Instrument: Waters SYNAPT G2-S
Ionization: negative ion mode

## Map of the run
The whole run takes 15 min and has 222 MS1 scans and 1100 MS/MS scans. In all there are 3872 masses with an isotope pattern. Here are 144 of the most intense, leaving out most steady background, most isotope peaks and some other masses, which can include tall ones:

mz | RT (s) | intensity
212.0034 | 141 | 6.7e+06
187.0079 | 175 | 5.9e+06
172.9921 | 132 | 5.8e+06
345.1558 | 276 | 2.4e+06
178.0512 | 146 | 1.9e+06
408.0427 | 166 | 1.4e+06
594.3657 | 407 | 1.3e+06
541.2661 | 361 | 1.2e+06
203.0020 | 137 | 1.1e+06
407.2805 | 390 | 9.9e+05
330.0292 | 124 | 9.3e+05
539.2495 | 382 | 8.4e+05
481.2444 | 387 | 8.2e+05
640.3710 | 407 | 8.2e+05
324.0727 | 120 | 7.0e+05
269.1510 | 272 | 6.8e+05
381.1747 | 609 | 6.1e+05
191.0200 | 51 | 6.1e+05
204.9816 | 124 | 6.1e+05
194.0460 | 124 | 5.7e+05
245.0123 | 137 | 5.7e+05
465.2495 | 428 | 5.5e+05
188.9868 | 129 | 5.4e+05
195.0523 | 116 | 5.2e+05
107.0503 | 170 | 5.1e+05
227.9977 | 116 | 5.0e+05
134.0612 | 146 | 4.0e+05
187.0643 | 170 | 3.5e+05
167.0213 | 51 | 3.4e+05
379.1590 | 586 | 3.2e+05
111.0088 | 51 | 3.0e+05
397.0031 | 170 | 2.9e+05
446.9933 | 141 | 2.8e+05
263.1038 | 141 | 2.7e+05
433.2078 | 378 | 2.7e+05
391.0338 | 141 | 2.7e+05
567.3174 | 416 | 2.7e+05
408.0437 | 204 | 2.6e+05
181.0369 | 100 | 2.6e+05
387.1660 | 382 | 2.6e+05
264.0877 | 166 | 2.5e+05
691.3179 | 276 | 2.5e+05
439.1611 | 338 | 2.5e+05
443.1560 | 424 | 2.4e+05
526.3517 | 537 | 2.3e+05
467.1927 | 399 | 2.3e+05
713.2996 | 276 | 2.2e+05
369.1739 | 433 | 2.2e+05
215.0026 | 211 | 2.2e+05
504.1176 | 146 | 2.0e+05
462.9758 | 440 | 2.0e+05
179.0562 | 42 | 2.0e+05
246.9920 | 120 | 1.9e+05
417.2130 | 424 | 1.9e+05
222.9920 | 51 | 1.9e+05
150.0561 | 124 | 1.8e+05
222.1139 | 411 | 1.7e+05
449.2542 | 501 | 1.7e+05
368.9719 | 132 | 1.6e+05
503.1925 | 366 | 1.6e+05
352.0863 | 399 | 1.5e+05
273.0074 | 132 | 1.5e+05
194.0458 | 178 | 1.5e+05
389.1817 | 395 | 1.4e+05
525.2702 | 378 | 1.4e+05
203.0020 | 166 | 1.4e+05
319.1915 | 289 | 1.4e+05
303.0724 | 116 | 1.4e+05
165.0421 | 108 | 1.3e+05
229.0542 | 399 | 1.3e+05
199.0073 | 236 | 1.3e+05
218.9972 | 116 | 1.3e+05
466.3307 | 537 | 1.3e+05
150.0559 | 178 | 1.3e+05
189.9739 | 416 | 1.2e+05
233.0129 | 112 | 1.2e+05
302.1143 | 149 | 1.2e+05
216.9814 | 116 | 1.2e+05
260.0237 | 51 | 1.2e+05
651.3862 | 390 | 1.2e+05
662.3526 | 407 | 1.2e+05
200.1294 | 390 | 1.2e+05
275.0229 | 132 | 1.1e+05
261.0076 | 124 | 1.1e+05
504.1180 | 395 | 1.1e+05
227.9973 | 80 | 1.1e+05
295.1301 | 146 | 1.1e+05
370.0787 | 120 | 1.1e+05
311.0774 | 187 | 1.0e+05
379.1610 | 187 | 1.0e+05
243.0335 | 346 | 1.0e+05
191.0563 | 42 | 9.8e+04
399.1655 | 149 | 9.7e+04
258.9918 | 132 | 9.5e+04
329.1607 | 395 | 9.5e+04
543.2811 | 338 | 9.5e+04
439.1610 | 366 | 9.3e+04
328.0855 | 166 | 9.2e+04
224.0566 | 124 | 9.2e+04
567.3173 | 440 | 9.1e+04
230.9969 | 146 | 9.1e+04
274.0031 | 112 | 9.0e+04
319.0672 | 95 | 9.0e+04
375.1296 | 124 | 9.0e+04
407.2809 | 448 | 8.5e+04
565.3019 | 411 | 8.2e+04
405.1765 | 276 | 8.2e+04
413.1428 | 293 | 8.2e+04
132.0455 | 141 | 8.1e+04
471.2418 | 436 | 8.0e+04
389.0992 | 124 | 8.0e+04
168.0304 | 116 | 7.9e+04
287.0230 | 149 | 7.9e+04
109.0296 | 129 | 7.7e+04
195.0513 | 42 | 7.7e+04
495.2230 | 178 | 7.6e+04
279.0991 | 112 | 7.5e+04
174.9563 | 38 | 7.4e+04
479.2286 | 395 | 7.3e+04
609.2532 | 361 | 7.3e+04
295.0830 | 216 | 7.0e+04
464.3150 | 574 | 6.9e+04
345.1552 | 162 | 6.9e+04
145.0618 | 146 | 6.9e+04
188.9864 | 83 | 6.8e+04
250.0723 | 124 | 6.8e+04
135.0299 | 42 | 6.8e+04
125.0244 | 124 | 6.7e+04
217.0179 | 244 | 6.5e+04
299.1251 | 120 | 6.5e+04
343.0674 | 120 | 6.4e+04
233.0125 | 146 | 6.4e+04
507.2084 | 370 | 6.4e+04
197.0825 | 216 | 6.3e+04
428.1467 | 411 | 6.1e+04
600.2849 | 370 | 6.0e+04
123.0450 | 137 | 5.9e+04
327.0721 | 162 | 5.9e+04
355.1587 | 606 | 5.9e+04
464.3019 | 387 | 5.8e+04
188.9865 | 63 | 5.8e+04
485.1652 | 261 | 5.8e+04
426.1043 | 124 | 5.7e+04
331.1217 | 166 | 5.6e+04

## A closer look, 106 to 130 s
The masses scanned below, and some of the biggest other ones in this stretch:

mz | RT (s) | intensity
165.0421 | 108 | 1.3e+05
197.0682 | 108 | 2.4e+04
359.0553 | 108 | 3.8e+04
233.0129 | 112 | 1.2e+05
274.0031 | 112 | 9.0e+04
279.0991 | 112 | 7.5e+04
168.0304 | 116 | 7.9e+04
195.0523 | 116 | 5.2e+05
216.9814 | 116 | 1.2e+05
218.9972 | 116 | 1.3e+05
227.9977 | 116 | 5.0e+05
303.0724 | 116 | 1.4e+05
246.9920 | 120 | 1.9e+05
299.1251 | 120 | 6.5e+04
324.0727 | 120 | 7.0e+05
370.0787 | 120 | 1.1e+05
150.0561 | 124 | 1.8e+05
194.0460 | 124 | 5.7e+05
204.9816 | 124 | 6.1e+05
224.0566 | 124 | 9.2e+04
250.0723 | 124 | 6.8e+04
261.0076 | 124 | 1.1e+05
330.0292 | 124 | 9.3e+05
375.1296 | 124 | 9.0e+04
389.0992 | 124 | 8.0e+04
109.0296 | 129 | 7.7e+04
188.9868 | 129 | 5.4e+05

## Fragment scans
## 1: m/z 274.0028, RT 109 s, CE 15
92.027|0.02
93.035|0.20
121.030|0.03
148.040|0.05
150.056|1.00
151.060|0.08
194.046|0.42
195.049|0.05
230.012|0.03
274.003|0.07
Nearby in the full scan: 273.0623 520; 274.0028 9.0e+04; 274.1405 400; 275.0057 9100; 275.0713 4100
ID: C9H9NO7S, seen as [M-H]-. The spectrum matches 4-Hydroxyhippuric acid sulfate, O=C(O)CN=C(O)c1cccc(OS(=O)(=O)O)c1 (MSI level 2).
Peak formulas, by exact mass: 93.035 = C6H5O-; 121.030 = C7H5O2-; 148.040 = C8H6NO2-; 150.056 = C8H8NO2-; 194.046 = C9H8NO4- from *Oc1cccc(C(O)=NCC(=O)O)c1; 274.003 = C9H8NO7S- (precursor)

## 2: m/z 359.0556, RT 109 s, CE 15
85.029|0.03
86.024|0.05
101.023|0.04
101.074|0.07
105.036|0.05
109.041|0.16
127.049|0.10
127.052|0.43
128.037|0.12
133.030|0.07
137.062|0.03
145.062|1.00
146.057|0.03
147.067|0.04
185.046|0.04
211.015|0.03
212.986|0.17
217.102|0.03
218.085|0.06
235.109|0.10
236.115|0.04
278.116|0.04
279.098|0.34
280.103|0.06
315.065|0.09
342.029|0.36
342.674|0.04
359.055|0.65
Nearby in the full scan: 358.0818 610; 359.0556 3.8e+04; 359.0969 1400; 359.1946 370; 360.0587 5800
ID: C13H15N2O8S-; most likely C13H16N2O8S as [M-H]-. No structure assigned. Class: Carboxylic acids and derivatives.
Possible structures for C13H16N2O8S [M-H]- (probability): 0.16 NC(=O)CCC(NC(=O)Cc1ccc(OS(=O)(=O)O)cc1)C(=O)O (in silico); 0.04 NC(=O)CCC(NC(=O)Cc1cccc(OS(=O)(=O)O)c1)C(=O)O (in silico); 0.80 none of these
Peak formulas, by exact mass: 86.024 = C3H4NO2-; 101.023 = C4H5O3-; 109.041 = C5H5N2O-; 127.052 = C5H7N2O2-; 133.030 = C8H5O2-; 145.062 = C5H9N2O3-; 212.986 = C8H5O5S-; 235.109 = C12H15N2O3-; 279.098 = C13H15N2O5- (SO3 lost); 315.065 = C12H15N2O6S- (CO2 lost); 342.029 = C13H12NO8S- (NH3 lost); 359.055 = C13H15N2O8S- (precursor)

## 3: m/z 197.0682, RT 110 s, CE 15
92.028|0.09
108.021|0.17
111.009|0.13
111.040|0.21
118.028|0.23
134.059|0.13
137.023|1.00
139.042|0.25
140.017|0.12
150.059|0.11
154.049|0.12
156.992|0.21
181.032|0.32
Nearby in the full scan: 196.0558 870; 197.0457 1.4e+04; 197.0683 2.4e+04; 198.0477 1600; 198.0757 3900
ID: C7H9N4O3-; most likely C7H10N4O3 as [M-H]-. No structure assigned. A better scan would help confirm this.
Possible structures for C7H10N4O3 [M-H]- (probability): 0.05 CN(C=O)c1c(N)[nH]c(=O)n(C)c1=O; 0.05 CNc1[nH]c(=O)[nH]c(=O)c1N(C)C=O; 0.04 6-Amino-5-(N-methylformylamino)-1-methyluracil, CN(C=O)c1c(N)n(C)c(=O)[nH]c1=O; 0.03 6-Amino-5-formamido-1,3-dimethyluracil, Cn1c(N)c(NC=O)c(=O)n(C)c1=O; 0.83 none of these
Peak formulas, by exact mass: 108.021 = C4H2N3O- (C3H7NO2 lost); 111.009 = C5H3O3- (C2H6N4 lost)

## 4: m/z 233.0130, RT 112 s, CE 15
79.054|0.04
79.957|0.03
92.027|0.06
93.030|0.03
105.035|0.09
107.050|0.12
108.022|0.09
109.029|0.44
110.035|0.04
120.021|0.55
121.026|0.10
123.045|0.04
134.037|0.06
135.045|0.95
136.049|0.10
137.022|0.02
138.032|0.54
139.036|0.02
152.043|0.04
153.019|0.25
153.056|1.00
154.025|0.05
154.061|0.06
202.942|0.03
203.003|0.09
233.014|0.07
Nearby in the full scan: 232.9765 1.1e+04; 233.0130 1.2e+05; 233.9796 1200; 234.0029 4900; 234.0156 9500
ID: C8H9O6S-; most likely C8H10O6S as [M-H]-. No structure assigned. Class: Organic sulfuric acids and derivatives.
Possible structures for C8H10O6S [M-H]- (probability): 0.47 vanillyl alcohol 4-sulfate, COc1cc(CO)ccc1OS(=O)(=O)O; 0.53 none of these
Peak formulas, by exact mass: 105.035 = C7H5O-; 107.050 = C7H7O-; 109.029 = C6H5O2-; 123.045 = C7H7O2-; 135.045 = C8H7O2- (H2O4S lost); 153.019 = C7H5O4- (CH4O2S lost); 153.056 = C8H9O3- (SO3 lost); 203.003 = C7H7O5S- (CH2O lost); 233.014 = C8H9O6S- (precursor)

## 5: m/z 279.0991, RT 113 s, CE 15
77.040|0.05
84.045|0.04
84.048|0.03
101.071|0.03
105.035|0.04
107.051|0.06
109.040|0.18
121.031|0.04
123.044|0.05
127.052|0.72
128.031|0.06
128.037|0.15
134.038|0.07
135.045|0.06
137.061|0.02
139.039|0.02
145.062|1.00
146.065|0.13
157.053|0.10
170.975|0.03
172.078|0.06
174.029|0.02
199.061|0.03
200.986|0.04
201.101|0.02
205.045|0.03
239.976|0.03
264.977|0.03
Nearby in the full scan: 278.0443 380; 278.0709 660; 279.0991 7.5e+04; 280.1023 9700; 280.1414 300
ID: Elutes with scan 2, which has this ion among its fragments, so it may be a piece broken off in the ion source. From this scan alone: C13H15N2O5-; most likely C13H16N2O5 as [M-H]-. No structure assigned. Class: Carboxylic acids and derivatives.
Possible structures for C13H16N2O5 [M-H]- (probability): 0.12 3-hydroxyphenylacetoylglutamine, NC(=O)CCC(NC(=O)Cc1cccc(O)c1)C(=O)O; 0.04 NC(=O)CCC(NC(=O)Cc1ccc(O)cc1)C(=O)O (in silico); 0.84 none of these
Peak formulas, by exact mass: 77.040 = C6H5-; 105.035 = C7H5O-; 107.051 = C7H7O-; 109.040 = C5H5N2O-; 121.031 = C7H5O2-; 123.044 = C7H7O2-; 127.052 = C5H7N2O2-; 128.037 = C5H6NO3-; 135.045 = C8H7O2-; 145.062 = C5H9N2O3-; 172.078 = C11H10NO-

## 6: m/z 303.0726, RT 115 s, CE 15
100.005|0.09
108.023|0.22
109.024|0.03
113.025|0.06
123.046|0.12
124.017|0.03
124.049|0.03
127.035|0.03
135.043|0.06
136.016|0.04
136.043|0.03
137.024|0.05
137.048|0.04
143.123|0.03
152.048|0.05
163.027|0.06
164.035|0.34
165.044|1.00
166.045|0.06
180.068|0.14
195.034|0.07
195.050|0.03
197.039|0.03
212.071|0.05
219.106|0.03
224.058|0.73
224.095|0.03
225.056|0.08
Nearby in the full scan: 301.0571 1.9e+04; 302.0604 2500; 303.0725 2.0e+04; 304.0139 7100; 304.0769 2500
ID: Tentative composition C12H15O9-. A better scan would help confirm this. Some main peaks are unassigned, so the spectrum may be mixed.

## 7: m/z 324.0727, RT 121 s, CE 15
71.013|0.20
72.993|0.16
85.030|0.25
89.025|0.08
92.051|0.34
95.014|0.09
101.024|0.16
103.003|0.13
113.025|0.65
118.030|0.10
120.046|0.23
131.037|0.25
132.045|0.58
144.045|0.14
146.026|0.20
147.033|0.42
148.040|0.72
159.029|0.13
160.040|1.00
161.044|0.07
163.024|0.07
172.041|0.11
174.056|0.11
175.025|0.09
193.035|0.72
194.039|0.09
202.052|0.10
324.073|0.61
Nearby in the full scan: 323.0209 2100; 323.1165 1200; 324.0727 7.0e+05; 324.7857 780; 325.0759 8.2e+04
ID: C14H14NO8-; most likely C14H15NO8 as [M-H]-. No structure assigned.
Peak formulas, by exact mass: 71.013 = C3H3O2-; 72.993 = C2HO3-; 85.030 = C4H5O2-; 89.025 = C3H5O3-; 92.051 = C6H6N-; 95.014 = C5H3O2-; 101.024 = C4H5O3-; 103.003 = C3H3O4-; 113.025 = C5H5O3-; 118.030 = C7H4NO-; 120.046 = C7H6NO-; 132.045 = C8H6NO-; 144.045 = C9H6NO-; 148.040 = C8H6NO2-; 159.029 = C6H7O5-; 160.040 = C9H6NO2-; 163.024 = C5H7O6-; 172.041 = C10H6NO2-; 174.056 = C10H8NO2-; 175.025 = C6H7O6-; 193.035 = C6H9O7-; 202.052 = C11H8NO3-; 324.073 = C14H14NO8- (precursor)

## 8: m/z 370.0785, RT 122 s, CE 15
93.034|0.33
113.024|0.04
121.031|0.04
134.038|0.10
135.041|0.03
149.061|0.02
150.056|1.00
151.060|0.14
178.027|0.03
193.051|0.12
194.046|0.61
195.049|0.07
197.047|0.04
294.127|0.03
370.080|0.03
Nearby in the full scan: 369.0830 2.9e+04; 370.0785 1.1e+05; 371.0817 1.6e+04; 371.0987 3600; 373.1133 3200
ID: Elutes with scan 7, and together they fit one molecule, C14H15NO8, as [M-H]- there and [M+HCOO]- here. The ion is then C15H16NO10-.
Peak formulas, by exact mass: 93.034 = C6H5O-; 150.056 = C8H8NO2-; 193.051 = C10H9O4-; 194.046 = C9H8NO4-; 370.080 = C15H16NO10- (precursor)

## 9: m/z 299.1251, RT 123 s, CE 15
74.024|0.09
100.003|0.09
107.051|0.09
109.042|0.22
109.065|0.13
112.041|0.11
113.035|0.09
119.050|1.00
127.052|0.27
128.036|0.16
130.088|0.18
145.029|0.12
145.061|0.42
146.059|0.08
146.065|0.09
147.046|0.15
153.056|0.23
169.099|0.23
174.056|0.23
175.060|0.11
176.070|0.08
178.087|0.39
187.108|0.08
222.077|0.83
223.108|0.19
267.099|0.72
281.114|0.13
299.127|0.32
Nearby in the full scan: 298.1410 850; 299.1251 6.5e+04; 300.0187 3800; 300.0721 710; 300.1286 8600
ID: C13H19N2O6-; most likely C13H20N2O6 as [M-H]-. No structure assigned. Class: Carboxylic acids and derivatives.
Peak formulas, by exact mass: 74.024 = C2H4NO2-; 100.003 = C3H2NO3-; 107.051 = C7H7O-; 109.042 = C5H5N2O-; 109.065 = C7H9O-; 112.041 = C5H6NO2-; 113.035 = C4H5N2O2-; 119.050 = C8H7O-; 127.052 = C5H7N2O2-; 128.036 = C5H6NO3-; 130.088 = C6H12NO2-; 145.029 = C9H5O2-; 145.061 = C5H9N2O3-; 147.046 = C9H7O2-; 153.056 = C8H9O3-; 169.099 = C8H13N2O2-; 174.056 = C10H8NO2-; 178.087 = C10H12NO2-; 187.108 = C8H15N2O3-; 222.077 = C11H12NO4- (C2H7NO2 lost); 223.108 = C11H15N2O3- (C2H4O3 lost); 267.099 = C12H15N2O5- (CH4O lost); 281.114 = C13H17N2O5- (H2O lost); 299.127 = C13H19N2O6- (precursor)

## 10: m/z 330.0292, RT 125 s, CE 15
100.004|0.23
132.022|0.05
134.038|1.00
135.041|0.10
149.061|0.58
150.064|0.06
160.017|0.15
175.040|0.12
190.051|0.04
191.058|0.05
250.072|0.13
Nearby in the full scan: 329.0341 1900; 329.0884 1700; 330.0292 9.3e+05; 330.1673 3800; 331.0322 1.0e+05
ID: C12H12NO8S-; most likely C12H13NO8S as [M-H]-. No structure assigned.
Peak formulas, by exact mass: 100.004 = C3H2NO3-; 149.061 = C9H9O2-; 175.040 = C10H7O3-; 250.072 = C12H12NO5- (SO3 lost)

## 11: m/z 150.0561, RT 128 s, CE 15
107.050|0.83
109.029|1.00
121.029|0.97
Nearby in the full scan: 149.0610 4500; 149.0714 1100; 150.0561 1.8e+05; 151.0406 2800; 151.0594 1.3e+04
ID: C8H8NO2-; most likely C8H9NO2 as [M-H]-. No structure assigned.
Possible structures for C8H9NO2 [M-H]- (probability): 0.07 NC=Cc1ccc(O)cc1O (in silico); 0.03 1-aci-nitro-2-(phenyl)ethane, [O-][N+](O)=CCc1ccccc1; 0.03 Phenylglycine, NC(C(=O)O)c1ccccc1; 0.87 none of these
Peak formulas, by exact mass: 107.050 = C7H7O- (HNCO lost); 109.029 = C6H5O2- (C2H3N lost); 121.029 = C7H5O2- (CH3N lost)

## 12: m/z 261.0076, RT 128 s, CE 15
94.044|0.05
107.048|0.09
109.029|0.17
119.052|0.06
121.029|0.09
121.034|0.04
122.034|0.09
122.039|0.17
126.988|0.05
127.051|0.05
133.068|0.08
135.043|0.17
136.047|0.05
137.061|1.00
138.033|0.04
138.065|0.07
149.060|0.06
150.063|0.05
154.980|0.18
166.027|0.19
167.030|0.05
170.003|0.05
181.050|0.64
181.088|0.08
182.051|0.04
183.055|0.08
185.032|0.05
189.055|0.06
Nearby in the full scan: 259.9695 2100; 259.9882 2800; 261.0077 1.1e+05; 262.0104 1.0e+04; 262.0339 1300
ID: C9H9O7S-; most likely C9H10O7S as [M-H]-. No structure assigned.
Peak formulas, by exact mass: 109.029 = C6H5O2-; 121.029 = C7H5O2-; 137.061 = C8H9O2-; 181.050 = C9H9O4- (SO3 lost)

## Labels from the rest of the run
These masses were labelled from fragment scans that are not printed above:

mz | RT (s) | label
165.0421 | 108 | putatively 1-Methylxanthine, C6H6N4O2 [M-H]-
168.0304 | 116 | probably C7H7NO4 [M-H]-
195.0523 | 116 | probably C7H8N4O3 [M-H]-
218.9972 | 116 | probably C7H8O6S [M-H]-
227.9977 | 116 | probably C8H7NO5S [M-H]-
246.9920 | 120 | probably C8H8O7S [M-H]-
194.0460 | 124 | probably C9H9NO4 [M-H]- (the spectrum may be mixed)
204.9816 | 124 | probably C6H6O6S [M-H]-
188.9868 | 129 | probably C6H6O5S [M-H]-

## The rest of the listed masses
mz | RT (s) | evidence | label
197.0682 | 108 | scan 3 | probably C7H10N4O3 [M-H]-
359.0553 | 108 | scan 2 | probably C13H16N2O8S [M-H]-
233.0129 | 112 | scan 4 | probably C8H10O6S [M-H]-
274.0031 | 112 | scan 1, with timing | putatively 4-Hydroxyhippuric acid sulfate, C9H9NO7S [M-H]-, though it may just be [M+HCOO]- of the molecule that gives 227.9977 (C8H7NO5S)
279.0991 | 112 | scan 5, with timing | C13H15N2O5-, probably an in-source fragment of the molecule that gives 359.0553 (C13H16N2O8S)
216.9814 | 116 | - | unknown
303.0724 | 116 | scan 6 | tentatively C12H15O9- (the spectrum may be mixed)
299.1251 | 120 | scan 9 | probably C13H20N2O6 [M-H]-
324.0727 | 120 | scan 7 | probably C14H15NO8 [M-H]-
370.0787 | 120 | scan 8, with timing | probably [M+HCOO]- of the molecule that gives 324.0727 (C14H15NO8)
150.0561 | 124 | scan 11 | probably C8H9NO2 [M-H]-
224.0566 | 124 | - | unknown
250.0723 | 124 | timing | probably an in-source fragment of the molecule that gives 330.0292 (C12H13NO8S)
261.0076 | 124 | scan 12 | probably C9H10O7S [M-H]-
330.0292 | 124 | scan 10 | probably C12H13NO8S [M-H]-
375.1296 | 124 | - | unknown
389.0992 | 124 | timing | probably [2M-H]- of the molecule that gives 194.0460 (C9H9NO4)
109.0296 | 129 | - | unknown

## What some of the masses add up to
- At 108 s, 2 masses probably come from one molecule, C13H16N2O8S: 359.0553 [M-H]- and 279.0991 fragment.
- At 120 s, 2 masses probably come from one molecule, C14H15NO8: 324.0727 [M-H]- and 370.0787 [M+HCOO]-.
- At 124 s, 2 masses probably come from one molecule, C12H13NO8S: 330.0292 [M-H]- and 250.0723 fragment.
- At 124 s, 2 masses probably come from one molecule, C9H9NO4: 194.0460 [M-H]- and 389.0992 [2M-H]-.